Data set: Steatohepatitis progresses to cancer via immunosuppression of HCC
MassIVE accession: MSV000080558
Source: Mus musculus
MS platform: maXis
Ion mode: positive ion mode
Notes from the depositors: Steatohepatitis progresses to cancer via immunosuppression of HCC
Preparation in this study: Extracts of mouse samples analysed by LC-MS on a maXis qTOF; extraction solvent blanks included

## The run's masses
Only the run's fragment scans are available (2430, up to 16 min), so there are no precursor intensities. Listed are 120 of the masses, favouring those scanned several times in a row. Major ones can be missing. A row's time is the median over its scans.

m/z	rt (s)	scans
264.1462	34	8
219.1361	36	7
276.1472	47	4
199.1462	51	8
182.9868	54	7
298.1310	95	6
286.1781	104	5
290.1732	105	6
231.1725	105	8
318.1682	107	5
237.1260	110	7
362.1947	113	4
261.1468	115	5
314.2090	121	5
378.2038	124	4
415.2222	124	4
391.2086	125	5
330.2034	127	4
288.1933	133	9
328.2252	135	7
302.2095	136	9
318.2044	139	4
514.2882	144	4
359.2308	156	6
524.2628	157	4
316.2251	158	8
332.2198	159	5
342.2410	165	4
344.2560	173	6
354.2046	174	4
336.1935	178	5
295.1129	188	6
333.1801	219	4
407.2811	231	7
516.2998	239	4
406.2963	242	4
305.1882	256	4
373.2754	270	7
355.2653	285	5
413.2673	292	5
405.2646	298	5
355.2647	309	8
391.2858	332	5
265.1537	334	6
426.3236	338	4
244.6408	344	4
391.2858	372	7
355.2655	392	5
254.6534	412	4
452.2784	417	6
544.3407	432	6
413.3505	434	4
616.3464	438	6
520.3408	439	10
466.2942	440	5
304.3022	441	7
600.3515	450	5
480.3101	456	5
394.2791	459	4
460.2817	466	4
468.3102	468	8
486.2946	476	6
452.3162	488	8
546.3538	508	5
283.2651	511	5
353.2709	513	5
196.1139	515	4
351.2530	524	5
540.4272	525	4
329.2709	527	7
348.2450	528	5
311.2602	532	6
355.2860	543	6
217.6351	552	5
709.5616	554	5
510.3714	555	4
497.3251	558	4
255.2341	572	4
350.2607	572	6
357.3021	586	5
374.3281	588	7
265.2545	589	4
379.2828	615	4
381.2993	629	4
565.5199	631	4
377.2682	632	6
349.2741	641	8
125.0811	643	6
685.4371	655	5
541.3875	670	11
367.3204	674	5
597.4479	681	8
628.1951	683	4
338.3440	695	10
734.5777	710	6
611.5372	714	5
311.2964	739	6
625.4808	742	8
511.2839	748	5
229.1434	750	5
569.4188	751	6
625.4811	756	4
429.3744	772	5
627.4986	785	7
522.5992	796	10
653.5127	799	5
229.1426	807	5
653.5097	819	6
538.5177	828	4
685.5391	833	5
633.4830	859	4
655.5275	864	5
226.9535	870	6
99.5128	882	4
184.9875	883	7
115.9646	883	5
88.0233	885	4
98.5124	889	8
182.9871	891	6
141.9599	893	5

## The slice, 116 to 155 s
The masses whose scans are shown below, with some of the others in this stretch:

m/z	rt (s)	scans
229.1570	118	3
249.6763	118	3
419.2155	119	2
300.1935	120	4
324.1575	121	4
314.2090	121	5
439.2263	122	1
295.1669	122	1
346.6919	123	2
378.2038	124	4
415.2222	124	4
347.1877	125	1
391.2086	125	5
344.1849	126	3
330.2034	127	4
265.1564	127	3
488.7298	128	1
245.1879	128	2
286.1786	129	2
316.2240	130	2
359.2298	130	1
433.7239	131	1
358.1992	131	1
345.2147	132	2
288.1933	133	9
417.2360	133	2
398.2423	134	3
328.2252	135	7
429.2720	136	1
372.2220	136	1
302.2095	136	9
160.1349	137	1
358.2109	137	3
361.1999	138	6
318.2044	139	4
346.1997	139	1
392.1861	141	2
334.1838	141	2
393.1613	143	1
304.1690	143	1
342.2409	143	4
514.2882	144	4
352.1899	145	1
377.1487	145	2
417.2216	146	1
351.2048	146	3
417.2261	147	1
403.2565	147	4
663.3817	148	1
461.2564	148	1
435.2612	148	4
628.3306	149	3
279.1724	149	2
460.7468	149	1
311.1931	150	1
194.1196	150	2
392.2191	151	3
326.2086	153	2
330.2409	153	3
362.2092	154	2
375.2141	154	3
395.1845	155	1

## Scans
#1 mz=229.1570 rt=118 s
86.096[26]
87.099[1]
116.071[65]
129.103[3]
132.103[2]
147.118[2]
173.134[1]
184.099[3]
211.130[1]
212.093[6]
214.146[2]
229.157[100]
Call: Tentatively H-Ile-Pro-OH, CCC(C)C(N)C(=O)N1CCCC1C(=O)O or a related isomer (C11H20N2O3, [M+H]+). Estimated probability 0.50.
Peaks: m/z 86.096 C5H12N+; m/z 116.071 C5H10NO2+; m/z 129.103 C6H13N2O+; m/z 184.099 C9H14NO3+ (C2H7N lost); m/z 229.157 C11H21N2O3+ precursor
Candidates for C11H20N2O3 [M+H]+, with the chance of each: H-Ile-Pro-OH, CCC(C)C(N)C(=O)N1CCCC1C(=O)O 18%; Leucylproline, CC(C)CC(N)C(=O)N1CCCC1C(=O)O 14%; none of these 68%

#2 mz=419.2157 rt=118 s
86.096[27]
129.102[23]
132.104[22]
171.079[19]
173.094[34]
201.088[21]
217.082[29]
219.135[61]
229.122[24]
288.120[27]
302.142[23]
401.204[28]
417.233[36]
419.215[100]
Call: Likely formula C17H30N4O8 ([M+H]+, ion C17H31N4O8+). Estimated probability 0.76.
Peaks: m/z 86.096 C5H12N+; m/z 129.102 C6H13N2O+; m/z 132.104 C6H14NO2+; m/z 171.079 C7H11N2O3+; m/z 173.094 C7H13N2O3+; m/z 201.088 C8H13N2O4+; m/z 217.082 C8H13N2O5+; m/z 219.135 C9H19N2O4+; m/z 229.122 C15H17O2+; m/z 288.120 C11H18N3O6+; m/z 401.204 C17H29N4O7+ (H2O lost); m/z 419.215 C17H31N4O8+ precursor

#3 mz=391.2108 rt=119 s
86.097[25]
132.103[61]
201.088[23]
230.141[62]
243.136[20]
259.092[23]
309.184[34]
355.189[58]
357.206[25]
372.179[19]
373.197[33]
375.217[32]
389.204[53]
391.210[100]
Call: Losses from the precursor: H2O to 373.197, 2 H2O to 355.189. Low-mass fragments fit 86.097 C5H12N+. Possible markers: 86.097 (leucine or isoleucine immonium). Tentative formulas, best first: C17H31N2O8+ 0.39. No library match.

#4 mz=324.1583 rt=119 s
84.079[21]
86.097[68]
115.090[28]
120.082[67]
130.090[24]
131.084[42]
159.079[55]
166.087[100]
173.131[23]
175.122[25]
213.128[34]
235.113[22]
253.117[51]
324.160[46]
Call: Best ion formula, uncertain: C15H22N3O5+. This scan alone may not settle the call. Estimated probability 0.70.
Peaks: m/z 86.097 C5H12N+; m/z 120.082 C8H10N+; m/z 131.084 C5H11N2O2+; m/z 159.079 C6H11N2O3+; m/z 166.087 C9H12NO2+; m/z 173.131 C8H17N2O2+; m/z 175.122 C11H15N2+; m/z 253.117 C12H17N2O4+ (C3H5NO lost); m/z 324.160 C15H22N3O5+ precursor
Candidates for C15H21N3O5 [M+H]+, with the chance of each: Ala-Ser-Phe, CC(N)C(=O)NC(CO)C(=O)NC(Cc1ccccc1)C(=O)O 44%; none of these 56%

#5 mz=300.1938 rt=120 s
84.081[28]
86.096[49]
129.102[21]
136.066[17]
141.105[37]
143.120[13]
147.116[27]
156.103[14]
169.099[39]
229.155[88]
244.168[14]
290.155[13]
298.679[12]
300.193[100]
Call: Likely formula C14H25N3O4 ([M+H]+, ion C14H26N3O4+). Estimated probability 0.78.
Peaks: m/z 84.081 C5H10N+; m/z 86.096 C5H12N+; m/z 129.102 C6H13N2O+; m/z 143.120 C7H15N2O+; m/z 147.116 C11H15+; m/z 156.103 C8H14NO2+; m/z 169.099 C8H13N2O2+; m/z 229.155 C11H21N2O3+ (C3H5NO lost); m/z 244.168 C11H22N3O3+ (C3H4O lost); m/z 300.193 C14H26N3O4+ precursor
Candidates for C14H25N3O4 [M+H]+, with the chance of each: Ala-Pro-Ile, CCC(C)C(NC(=O)C1CCCN1C(=O)C(C)N)C(=O)O 19%; Ala-Pro-Leu, CC(C)CC(NC(=O)C1CCCN1C(=O)C(C)N)C(=O)O 5%; none of these 76%

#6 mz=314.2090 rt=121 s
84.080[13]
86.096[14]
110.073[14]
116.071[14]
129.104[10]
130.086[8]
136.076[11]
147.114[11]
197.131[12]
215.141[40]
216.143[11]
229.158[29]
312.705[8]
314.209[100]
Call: Best ion formula, uncertain: C15H28N3O4+. This scan alone may not settle the call. Estimated probability 0.75.
Peaks: m/z 84.080 C5H10N+; m/z 86.096 C5H12N+; m/z 116.071 C5H10NO2+; m/z 129.104 C6H13N2O+; m/z 130.086 C6H12NO2+; m/z 136.076 C8H10NO+; m/z 147.114 C6H15N2O2+; m/z 197.131 C10H17N2O2+; m/z 215.141 C10H19N2O3+ (C5H9NO lost); m/z 314.209 C15H28N3O4+ precursor

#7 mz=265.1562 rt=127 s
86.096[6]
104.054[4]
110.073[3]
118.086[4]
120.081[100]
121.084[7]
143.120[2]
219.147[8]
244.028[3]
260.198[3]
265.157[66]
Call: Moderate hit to Phenylalanylvaline, CC(C)C(NC(=O)C(N)Cc1ccccc1)C(=O)O; C14H20N2O3 as [M+H]+. The formula is firmer than the structure.
Peaks: m/z 86.096 C5H12N+; m/z 118.086 C5H12NO2+; m/z 120.081 C8H10N+; m/z 265.157 C14H21N2O3+ precursor

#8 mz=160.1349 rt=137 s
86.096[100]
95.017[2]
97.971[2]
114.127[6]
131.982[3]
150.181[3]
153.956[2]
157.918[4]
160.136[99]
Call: Composition C8H18NO2+; not identified further. Estimated probability 1.00.
Peaks: m/z 86.096 C5H12N+ (C3H6O2 lost); m/z 114.127 C7H16N+ (CH2O2 lost); m/z 160.136 C8H18NO2+ precursor

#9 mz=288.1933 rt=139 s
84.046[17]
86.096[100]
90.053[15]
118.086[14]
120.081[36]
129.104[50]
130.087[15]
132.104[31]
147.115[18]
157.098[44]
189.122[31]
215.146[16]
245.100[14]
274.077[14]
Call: Likely formula C13H25N3O4 ([M+H]+, ion C13H26N3O4+). This scan alone may not settle the call. Estimated probability 0.75.
Peaks: m/z 84.046 C4H6NO+; m/z 86.096 C5H12N+; m/z 118.086 C5H12NO2+; m/z 120.081 C8H10N+; m/z 129.104 C6H13N2O+; m/z 130.087 C6H12NO2+; m/z 132.104 C6H14NO2+; m/z 147.115 C6H15N2O2+; m/z 157.098 C7H13N2O2+; m/z 189.122 C8H17N2O3+ (C5H9NO lost)
Candidates for C13H25N3O4 [M+H]+, with the chance of each: Gly-Val-Leu, CC(C)CC(NC(=O)C(NC(=O)CN)C(C)C)C(=O)O 10%; Val-Gly-Ile, CCC(C)C(NC(=O)CNC(=O)C(N)C(C)C)C(=O)O 5%; Gly-Val-Ile, CCC(C)C(NC(=O)C(NC(=O)CN)C(C)C)C(=O)O 3%; none of these 82%

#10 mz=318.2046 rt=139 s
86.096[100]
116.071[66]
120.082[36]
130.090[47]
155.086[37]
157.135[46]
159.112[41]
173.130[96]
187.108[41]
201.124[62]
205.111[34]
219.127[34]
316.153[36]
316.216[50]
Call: Low-mass fragments fit 120.082 C8H10N+, 116.071 C5H10NO2+, 86.096 C5H12N+. Possible markers: 120.082 (phenylalanine immonium), 86.096 (leucine or isoleucine immonium). Tentative formulas, best first: C14H28N3O5+ 0.09. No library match.

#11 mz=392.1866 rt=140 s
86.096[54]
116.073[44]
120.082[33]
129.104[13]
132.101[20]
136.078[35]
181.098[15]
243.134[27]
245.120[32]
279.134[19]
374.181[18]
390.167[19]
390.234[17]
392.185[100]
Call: Low-mass fragments fit 86.096 C5H12N+. Possible markers: 86.096 (leucine or isoleucine immonium). No confident formula. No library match.

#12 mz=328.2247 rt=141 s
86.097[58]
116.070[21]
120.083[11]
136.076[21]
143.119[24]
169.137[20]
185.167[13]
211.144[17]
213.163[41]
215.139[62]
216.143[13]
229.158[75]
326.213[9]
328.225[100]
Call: Tentatively Ile-Pro-Val, CCC(C)C(N)C(=O)N1CCCC1C(=O)NC(C(=O)O)C(C)C or a related isomer (C16H29N3O4, [M+H]+). Estimated probability 0.50.
Peaks: m/z 86.097 C5H12N+; m/z 116.070 C5H10NO2+; m/z 120.083 C8H10N+; m/z 136.076 C8H10NO+; m/z 143.119 C7H15N2O+; m/z 185.167 C10H21N2O+; m/z 211.144 C11H19N2O2+; m/z 213.163 C11H21N2O2+; m/z 215.139 C10H19N2O3+; m/z 229.158 C11H21N2O3+ (C5H9NO lost); m/z 328.225 C16H30N3O4+ precursor
Candidates for C16H29N3O4 [M+H]+, with the chance of each: Ile-Pro-Val, CCC(C)C(N)C(=O)N1CCCC1C(=O)NC(C(=O)O)C(C)C 14%; Leu-Pro-Val, CC(C)CC(N)C(=O)N1CCCC1C(=O)NC(C(=O)O)C(C)C 6%; Leu-Val-Pro, CC(C)CC(N)C(=O)NC(C(=O)N1CCCC1C(=O)O)C(C)C 3%; none of these 77%

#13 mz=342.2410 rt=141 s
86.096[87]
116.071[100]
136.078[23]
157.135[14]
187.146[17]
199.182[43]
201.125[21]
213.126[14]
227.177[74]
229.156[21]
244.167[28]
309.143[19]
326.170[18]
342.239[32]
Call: Best ion formula, uncertain: C17H32N3O4+. Estimated probability 0.55.
Peaks: m/z 86.096 C5H12N+; m/z 116.071 C5H10NO2+; m/z 157.135 C8H17N2O+; m/z 187.146 C9H19N2O2+; m/z 199.182 C11H23N2O+; m/z 201.125 C9H17N2O3+; m/z 213.126 C10H17N2O3+; m/z 227.177 C12H23N2O2+; m/z 229.156 C11H21N2O3+; m/z 244.167 C11H22N3O3+ (C6H10O lost); m/z 342.239 C17H32N3O4+ precursor
Candidates for C17H31N3O4 [M+H]+, with the chance of each: Ile-Ile-Pro, CCC(C)C(N)C(=O)NC(C(=O)N1CCCC1C(=O)O)C(C)CC 19%; Leu-Leu-Pro, CC(C)CC(N)C(=O)NC(CC(C)C)C(=O)N1CCCC1C(=O)O 11%; Leu-Ile-Pro, CCC(C)C(NC(=O)C(N)CC(C)C)C(=O)N1CCCC1C(=O)O 11%; Ile-Leu-Pro, CCC(C)C(N)C(=O)NC(CC(C)C)C(=O)N1CCCC1C(=O)O 10%; none of these 49%

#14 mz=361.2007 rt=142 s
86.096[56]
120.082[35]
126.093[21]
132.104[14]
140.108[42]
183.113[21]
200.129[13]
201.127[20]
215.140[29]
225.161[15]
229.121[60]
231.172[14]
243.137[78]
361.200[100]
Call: Losses from the precursor: C6H10O4 to 215.140. Low-mass fragments fit 86.096 C5H12N+. Possible markers: 86.096 (leucine or isoleucine immonium). Tentative formulas, best first: C16H29N2O7+ 0.39. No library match.

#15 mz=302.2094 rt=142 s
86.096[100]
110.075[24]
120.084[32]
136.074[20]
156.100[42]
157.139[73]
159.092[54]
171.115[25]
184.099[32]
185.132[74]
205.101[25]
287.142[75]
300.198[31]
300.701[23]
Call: Composition C14H28N3O4+; not identified further. This scan alone may not settle the call.

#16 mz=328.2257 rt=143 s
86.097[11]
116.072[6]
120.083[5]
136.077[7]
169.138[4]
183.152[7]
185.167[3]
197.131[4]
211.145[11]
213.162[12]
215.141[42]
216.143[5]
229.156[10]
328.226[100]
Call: Tentatively Ile-Pro-Val, CCC(C)C(N)C(=O)N1CCCC1C(=O)NC(C(=O)O)C(C)C or a related isomer (C16H29N3O4, [M+H]+). Estimated probability 0.51.
Peaks: m/z 86.097 C5H12N+; m/z 116.072 C5H10NO2+; m/z 120.083 C8H10N+; m/z 136.077 C8H10NO+; m/z 185.167 C10H21N2O+; m/z 211.145 C11H19N2O2+; m/z 213.162 C11H21N2O2+; m/z 215.141 C10H19N2O3+; m/z 229.156 C11H21N2O3+ (C5H9NO lost); m/z 328.226 C16H30N3O4+ precursor
Candidates for C16H29N3O4 [M+H]+, with the chance of each: Ile-Pro-Val, CCC(C)C(N)C(=O)N1CCCC1C(=O)NC(C(=O)O)C(C)C 14%; Leu-Pro-Val, CC(C)CC(N)C(=O)N1CCCC1C(=O)NC(C(=O)O)C(C)C 6%; Leu-Val-Pro, CC(C)CC(N)C(=O)NC(C(=O)N1CCCC1C(=O)O)C(C)C 3%; none of these 77%

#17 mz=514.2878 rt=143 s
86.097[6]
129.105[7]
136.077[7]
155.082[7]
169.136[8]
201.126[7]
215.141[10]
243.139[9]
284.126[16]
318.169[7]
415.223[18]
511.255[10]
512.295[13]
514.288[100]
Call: Likely formula C23H39N5O8 ([M+H]+, ion C23H40N5O8+). This scan alone may not settle the call. Estimated probability 0.86.
Peaks: m/z 86.097 C5H12N+; m/z 136.077 C8H10NO+; m/z 155.082 C7H11N2O2+; m/z 169.136 C9H17N2O+; m/z 215.141 C10H19N2O3+; m/z 243.139 C16H19O2+; m/z 284.126 C12H18N3O5+; m/z 415.223 C18H31N4O7+ (C5H9NO lost); m/z 514.288 C23H40N5O8+ precursor

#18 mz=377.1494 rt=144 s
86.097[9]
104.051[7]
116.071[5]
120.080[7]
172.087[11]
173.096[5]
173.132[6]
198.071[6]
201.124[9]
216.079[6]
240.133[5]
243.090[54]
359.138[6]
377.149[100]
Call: [M+H]+ of C17H20N4O6; best candidate, uncertain: Riboflavin, Cc1cc2nc3c(=O)[nH]c(=O)nc-3n(CC(O)C(O)C(O)CO)c2cc1C. Estimated probability 0.66.
Peaks: m/z 86.097 C5H12N+; m/z 104.051 C7H6N+; m/z 116.071 C5H10NO2+; m/z 120.080 C8H10N+; m/z 172.087 C10H10N3+; m/z 173.096 C12H13O+; m/z 173.132 C13H17+; m/z 198.071 C4H12N3O6+; m/z 201.124 C9H17N2O3+; m/z 240.133 C11H18N3O3+; m/z 359.138 C17H19N4O5+ (H2O lost); m/z 377.149 C17H21N4O6+ precursor
Candidates for C17H20N4O6 [M+H]+, with the chance of each: Riboflavin, Cc1cc2nc3c(=O)[nH]c(=O)nc-3n(CC(O)C(O)C(O)CO)c2cc1C 66%; Cc1cc2nc(-c3nnco3)c(=O)n(CC(O)C(O)C(O)CO)c2cc1C 8%; Cc1cc2nc3[nH]c(=O)n(CC(O)C(O)C(O)CO)c(=O)c3nc2cc1C 6%; Cc1cccc2c1nc1c(=O)n(C)c(=O)nc-1n2CC(O)C(O)C(O)CO 5%; none of these 15%

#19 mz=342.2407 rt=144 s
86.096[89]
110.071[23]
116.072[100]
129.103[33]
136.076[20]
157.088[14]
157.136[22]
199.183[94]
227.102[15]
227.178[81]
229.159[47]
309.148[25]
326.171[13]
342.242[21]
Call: Best ion formula, uncertain: C17H32N3O4+. Estimated probability 0.53.
Peaks: m/z 86.096 C5H12N+; m/z 110.071 C5H8N3+; m/z 116.072 C5H10NO2+; m/z 129.103 C6H13N2O+; m/z 136.076 C8H10NO+; m/z 157.088 C8H13O3+; m/z 157.136 C8H17N2O+; m/z 199.183 C11H23N2O+; m/z 227.102 C10H15N2O4+; m/z 227.178 C12H23N2O2+; m/z 229.159 C16H21O+; m/z 342.242 C17H32N3O4+ precursor
Candidates for C17H31N3O4 [M+H]+, with the chance of each: Ile-Ile-Pro, CCC(C)C(N)C(=O)NC(C(=O)N1CCCC1C(=O)O)C(C)CC 19%; Ile-Leu-Pro, CCC(C)C(N)C(=O)NC(CC(C)C)C(=O)N1CCCC1C(=O)O 11%; Leu-Ile-Pro, CCC(C)C(NC(=O)C(N)CC(C)C)C(=O)N1CCCC1C(=O)O 10%; Leu-Leu-Pro, CC(C)CC(N)C(=O)NC(CC(C)C)C(=O)N1CCCC1C(=O)O 9%; none of these 51%

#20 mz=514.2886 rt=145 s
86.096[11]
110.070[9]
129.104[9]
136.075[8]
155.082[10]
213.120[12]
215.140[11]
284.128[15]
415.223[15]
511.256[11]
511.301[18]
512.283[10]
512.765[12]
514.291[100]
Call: Likely formula C23H39N5O8 ([M+H]+, ion C23H40N5O8+). This scan alone may not settle the call. Estimated probability 0.86.
Peaks: m/z 86.096 C5H12N+; m/z 110.070 C5H8N3+; m/z 129.104 C6H13N2O+; m/z 155.082 C7H11N2O2+; m/z 213.120 C5H17N4O5+; m/z 215.140 C10H19N2O3+; m/z 284.128 C12H18N3O5+; m/z 415.223 C18H31N4O7+ (C5H9NO lost); m/z 514.291 C23H40N5O8+ precursor

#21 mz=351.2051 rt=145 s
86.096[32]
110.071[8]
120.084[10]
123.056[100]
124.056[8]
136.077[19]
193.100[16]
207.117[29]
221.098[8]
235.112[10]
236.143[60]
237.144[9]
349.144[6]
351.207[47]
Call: Best ion formula, uncertain: C17H27N4O4+. Estimated probability 0.54.
Peaks: m/z 86.096 C5H12N+; m/z 110.071 C5H8N3+; m/z 123.056 C6H7N2O+; m/z 136.077 C8H10NO+; m/z 236.143 C12H18N3O2+; m/z 351.207 C17H27N4O4+ precursor

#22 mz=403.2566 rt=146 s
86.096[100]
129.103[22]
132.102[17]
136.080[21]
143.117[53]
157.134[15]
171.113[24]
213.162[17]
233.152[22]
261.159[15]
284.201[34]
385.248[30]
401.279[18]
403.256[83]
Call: Likely formula C18H34N4O6 ([M+H]+, ion C18H35N4O6+). This scan alone may not settle the call. Estimated probability 0.90.
Peaks: m/z 86.096 C5H12N+; m/z 129.103 C6H13N2O+; m/z 132.102 C6H14NO2+; m/z 143.117 C7H15N2O+; m/z 157.134 C8H17N2O+; m/z 171.113 C8H15N2O2+; m/z 233.152 C10H21N2O4+; m/z 385.248 C18H33N4O5+ (H2O lost); m/z 403.256 C18H35N4O6+ precursor

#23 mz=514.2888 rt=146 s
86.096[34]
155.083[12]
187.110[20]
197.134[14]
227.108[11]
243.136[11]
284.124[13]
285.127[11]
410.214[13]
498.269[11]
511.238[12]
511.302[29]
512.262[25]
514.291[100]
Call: Likely formula C23H39N5O8 ([M+H]+, ion C23H40N5O8+). This scan alone may not settle the call. Estimated probability 0.88.
Peaks: m/z 86.096 C5H12N+; m/z 155.083 C7H11N2O2+; m/z 187.110 C8H15N2O3+; m/z 197.134 C15H17+; m/z 227.108 C15H15O2+; m/z 285.127 C9H21N2O8+; m/z 514.291 C23H40N5O8+ precursor

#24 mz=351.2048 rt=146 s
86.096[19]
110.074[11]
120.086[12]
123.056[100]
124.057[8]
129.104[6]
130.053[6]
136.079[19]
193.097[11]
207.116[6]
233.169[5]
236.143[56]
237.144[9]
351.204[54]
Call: Best ion formula, uncertain: C17H27N4O4+. Estimated probability 0.54.
Peaks: m/z 86.096 C5H12N+; m/z 123.056 C6H7N2O+; m/z 129.104 C6H13N2O+; m/z 193.097 C10H13N2O2+; m/z 351.204 C17H27N4O4+ precursor

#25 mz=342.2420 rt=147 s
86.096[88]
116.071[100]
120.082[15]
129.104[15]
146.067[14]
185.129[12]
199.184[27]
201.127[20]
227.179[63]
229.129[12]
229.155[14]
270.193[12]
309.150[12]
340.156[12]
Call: Likely formula C17H31N3O4 ([M+H]+, ion C17H32N3O4+). This scan alone may not settle the call. Estimated probability 0.76.
Peaks: m/z 86.096 C5H12N+; m/z 116.071 C5H10NO2+; m/z 120.082 C8H10N+; m/z 129.104 C6H13N2O+; m/z 185.129 C9H17N2O2+; m/z 201.127 C14H17O+; m/z 229.155 C11H21N2O3+
Candidates for C17H31N3O4 [M+H]+, with the chance of each: Ile-Leu-Pro, CCC(C)C(N)C(=O)NC(CC(C)C)C(=O)N1CCCC1C(=O)O 15%; Leu-Leu-Pro, CC(C)CC(N)C(=O)NC(CC(C)C)C(=O)N1CCCC1C(=O)O 13%; Leu-Ile-Pro, CCC(C)C(NC(=O)C(N)CC(C)C)C(=O)N1CCCC1C(=O)O 12%; Ile-Ile-Pro, CCC(C)C(N)C(=O)NC(C(=O)N1CCCC1C(=O)O)C(C)CC 12%; none of these 48%

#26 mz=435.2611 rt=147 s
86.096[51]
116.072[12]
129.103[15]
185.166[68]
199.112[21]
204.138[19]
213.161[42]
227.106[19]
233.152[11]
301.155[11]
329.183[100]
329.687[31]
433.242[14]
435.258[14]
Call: Best ion formula, uncertain: C22H35N4O5+. This scan alone may not settle the call. Estimated probability 0.61.
Peaks: m/z 86.096 C5H12N+; m/z 116.072 C5H10NO2+; m/z 129.103 C6H13N2O+; m/z 185.166 C10H21N2O+; m/z 199.112 C14H15O+; m/z 204.138 C13H18NO+; m/z 213.161 C11H21N2O2+; m/z 233.152 C10H21N2O4+; m/z 329.183 C14H25N4O5+; m/z 435.258 C22H35N4O5+ precursor

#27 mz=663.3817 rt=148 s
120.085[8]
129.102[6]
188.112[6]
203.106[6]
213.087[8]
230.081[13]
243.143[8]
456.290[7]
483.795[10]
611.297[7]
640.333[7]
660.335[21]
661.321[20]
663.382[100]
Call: No confident formula. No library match.

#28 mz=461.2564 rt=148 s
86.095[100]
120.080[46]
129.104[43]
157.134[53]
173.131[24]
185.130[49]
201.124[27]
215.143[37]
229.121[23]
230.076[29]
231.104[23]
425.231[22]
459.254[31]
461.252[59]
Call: Low-mass fragments fit 86.095 C5H12N+. Possible markers: 86.095 (leucine or isoleucine immonium). No confident formula. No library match.

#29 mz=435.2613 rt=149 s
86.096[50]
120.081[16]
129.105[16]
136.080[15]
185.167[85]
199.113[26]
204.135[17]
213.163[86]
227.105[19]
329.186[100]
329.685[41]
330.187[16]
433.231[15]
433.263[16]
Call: Best ion formula, uncertain: C22H35N4O5+. This scan alone may not settle the call. Estimated probability 0.69.
Peaks: m/z 86.096 C5H12N+; m/z 120.081 C8H10N+; m/z 185.167 C10H21N2O+; m/z 199.113 C14H15O+; m/z 204.135 C8H18N3O3+; m/z 227.105 C10H15N2O4+

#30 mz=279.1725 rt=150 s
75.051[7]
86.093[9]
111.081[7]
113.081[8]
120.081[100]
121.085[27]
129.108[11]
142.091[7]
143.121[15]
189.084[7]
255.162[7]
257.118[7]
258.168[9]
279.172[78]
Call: Likely formula C15H22N2O3 ([M+H]+, ion C15H23N2O3+). Estimated probability 0.82.
Peaks: m/z 111.081 C7H11O+; m/z 120.081 C8H10N+; m/z 279.172 C15H23N2O3+ precursor

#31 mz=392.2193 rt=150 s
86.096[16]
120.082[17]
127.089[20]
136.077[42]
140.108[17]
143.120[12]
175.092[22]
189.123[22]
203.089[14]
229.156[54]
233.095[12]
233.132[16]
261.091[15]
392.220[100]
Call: Tentatively Tyr-Pro-Ile, CCC(C)C(NC(=O)C1CCCN1C(=O)C(N)Cc1ccc(O)cc1)C(=O)O or a related isomer (C20H29N3O5, [M+H]+). Estimated probability 0.50.
Peaks: m/z 86.096 C5H12N+; m/z 120.082 C8H10N+; m/z 127.089 C6H11N2O+; m/z 136.077 C8H10NO+; m/z 140.108 C8H14NO+; m/z 143.120 C7H15N2O+; m/z 189.123 C8H17N2O3+; m/z 203.089 C16H11+; m/z 229.156 C11H21N2O3+; m/z 392.220 C20H30N3O5+ precursor
Candidates for C20H29N3O5 [M+H]+, with the chance of each: Tyr-Pro-Ile, CCC(C)C(NC(=O)C1CCCN1C(=O)C(N)Cc1ccc(O)cc1)C(=O)O 8%; Tyr-Pro-Leu, CC(C)CC(NC(=O)C1CCCN1C(=O)C(N)Cc1ccc(O)cc1)C(=O)O 7%; none of these 85%

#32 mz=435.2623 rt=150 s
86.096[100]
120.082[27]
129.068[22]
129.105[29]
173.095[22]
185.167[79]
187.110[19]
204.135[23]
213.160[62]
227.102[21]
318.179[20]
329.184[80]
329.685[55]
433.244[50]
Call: Best ion formula, uncertain: C22H35N4O5+. This scan alone may not settle the call. Estimated probability 0.75.
Peaks: m/z 86.096 C5H12N+; m/z 120.082 C8H10N+; m/z 185.167 C10H21N2O+; m/z 204.135 C8H18N3O3+; m/z 213.160 C11H21N2O2+; m/z 227.102 C10H15N2O4+

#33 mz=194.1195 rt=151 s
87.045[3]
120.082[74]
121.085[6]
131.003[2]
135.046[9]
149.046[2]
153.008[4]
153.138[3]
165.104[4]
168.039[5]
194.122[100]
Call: Losses from the precursor: C3H9N to 135.046. Tentative formulas, best first: C11H16NO2+ 0.47. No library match.

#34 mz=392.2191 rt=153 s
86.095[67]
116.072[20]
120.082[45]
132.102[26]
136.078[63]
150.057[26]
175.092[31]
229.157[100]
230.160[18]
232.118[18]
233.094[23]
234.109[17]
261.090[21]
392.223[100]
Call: Likely formula C20H29N3O5 ([M+H]+, ion C20H30N3O5+). This scan alone may not settle the call. Estimated probability 0.74.
Peaks: m/z 86.095 C5H12N+; m/z 116.072 C5H10NO2+; m/z 120.082 C8H10N+; m/z 132.102 C6H14NO2+; m/z 150.057 C8H8NO2+; m/z 229.157 C11H21N2O3+; m/z 232.118 C10H18NO5+; m/z 233.094 C12H13N2O3+; m/z 234.109 C8H16N3O5+; m/z 261.090 C13H13N2O4+; m/z 392.223 C20H30N3O5+ precursor
Candidates for C20H29N3O5 [M+H]+, with the chance of each: Tyr-Pro-Ile, CCC(C)C(NC(=O)C1CCCN1C(=O)C(N)Cc1ccc(O)cc1)C(=O)O 6%; Tyr-Pro-Leu, CC(C)CC(NC(=O)C1CCCN1C(=O)C(N)Cc1ccc(O)cc1)C(=O)O 5%; none of these 89%

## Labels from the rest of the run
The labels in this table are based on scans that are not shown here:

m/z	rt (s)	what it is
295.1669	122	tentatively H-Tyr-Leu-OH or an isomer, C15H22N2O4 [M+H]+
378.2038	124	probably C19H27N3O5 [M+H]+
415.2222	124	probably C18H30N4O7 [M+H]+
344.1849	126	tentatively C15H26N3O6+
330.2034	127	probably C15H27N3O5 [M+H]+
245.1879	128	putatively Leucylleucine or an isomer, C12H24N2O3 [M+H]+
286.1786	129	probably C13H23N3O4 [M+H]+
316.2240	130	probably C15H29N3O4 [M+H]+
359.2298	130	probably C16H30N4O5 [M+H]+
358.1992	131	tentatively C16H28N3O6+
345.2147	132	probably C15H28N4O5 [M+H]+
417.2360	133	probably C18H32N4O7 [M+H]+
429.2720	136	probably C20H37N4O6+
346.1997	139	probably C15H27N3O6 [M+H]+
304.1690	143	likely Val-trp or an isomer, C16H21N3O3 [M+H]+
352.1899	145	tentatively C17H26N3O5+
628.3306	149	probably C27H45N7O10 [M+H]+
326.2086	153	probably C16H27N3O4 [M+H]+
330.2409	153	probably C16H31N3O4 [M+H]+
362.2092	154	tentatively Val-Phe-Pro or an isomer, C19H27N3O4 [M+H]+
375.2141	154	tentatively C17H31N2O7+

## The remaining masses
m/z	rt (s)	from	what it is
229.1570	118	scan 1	tentatively H-Ile-Pro-OH or an isomer, C11H20N2O3 [M+H]+
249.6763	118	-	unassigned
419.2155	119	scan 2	probably C17H30N4O8 [M+H]+
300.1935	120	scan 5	probably C14H25N3O4 [M+H]+
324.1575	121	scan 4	tentatively C15H22N3O5+
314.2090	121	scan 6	tentatively C15H28N3O4+
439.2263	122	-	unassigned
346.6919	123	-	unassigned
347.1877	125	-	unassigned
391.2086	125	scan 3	unassigned
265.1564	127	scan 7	tentatively Phenylalanylvaline or an isomer, C14H20N2O3 [M+H]+
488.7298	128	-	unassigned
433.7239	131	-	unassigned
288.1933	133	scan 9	probably C13H25N3O4 [M+H]+
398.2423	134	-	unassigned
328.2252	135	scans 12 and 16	tentatively Ile-Pro-Val or an isomer, C16H29N3O4 [M+H]+
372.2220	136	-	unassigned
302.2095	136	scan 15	probably C14H28N3O4+
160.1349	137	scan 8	C8H18NO2+
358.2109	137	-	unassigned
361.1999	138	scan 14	unassigned
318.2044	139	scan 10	unassigned
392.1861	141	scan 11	unassigned
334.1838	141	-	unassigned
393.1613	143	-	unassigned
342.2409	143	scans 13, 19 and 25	probably C17H31N3O4 [M+H]+
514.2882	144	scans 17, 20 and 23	probably C23H39N5O8 [M+H]+
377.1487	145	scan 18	tentatively Riboflavin, C17H20N4O6 [M+H]+
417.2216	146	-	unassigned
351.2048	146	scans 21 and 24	tentatively C17H27N4O4+
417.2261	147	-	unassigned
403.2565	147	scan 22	probably C18H34N4O6 [M+H]+
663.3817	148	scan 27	unassigned
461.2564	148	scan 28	unassigned
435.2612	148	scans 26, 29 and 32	tentatively C22H35N4O5+
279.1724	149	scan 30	probably C15H22N2O3 [M+H]+
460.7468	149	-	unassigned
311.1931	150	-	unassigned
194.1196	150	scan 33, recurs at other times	unassigned (perhaps background, or a peak's tail)
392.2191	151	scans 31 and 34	tentatively Tyr-Pro-Ile or an isomer, C20H29N3O5 [M+H]+
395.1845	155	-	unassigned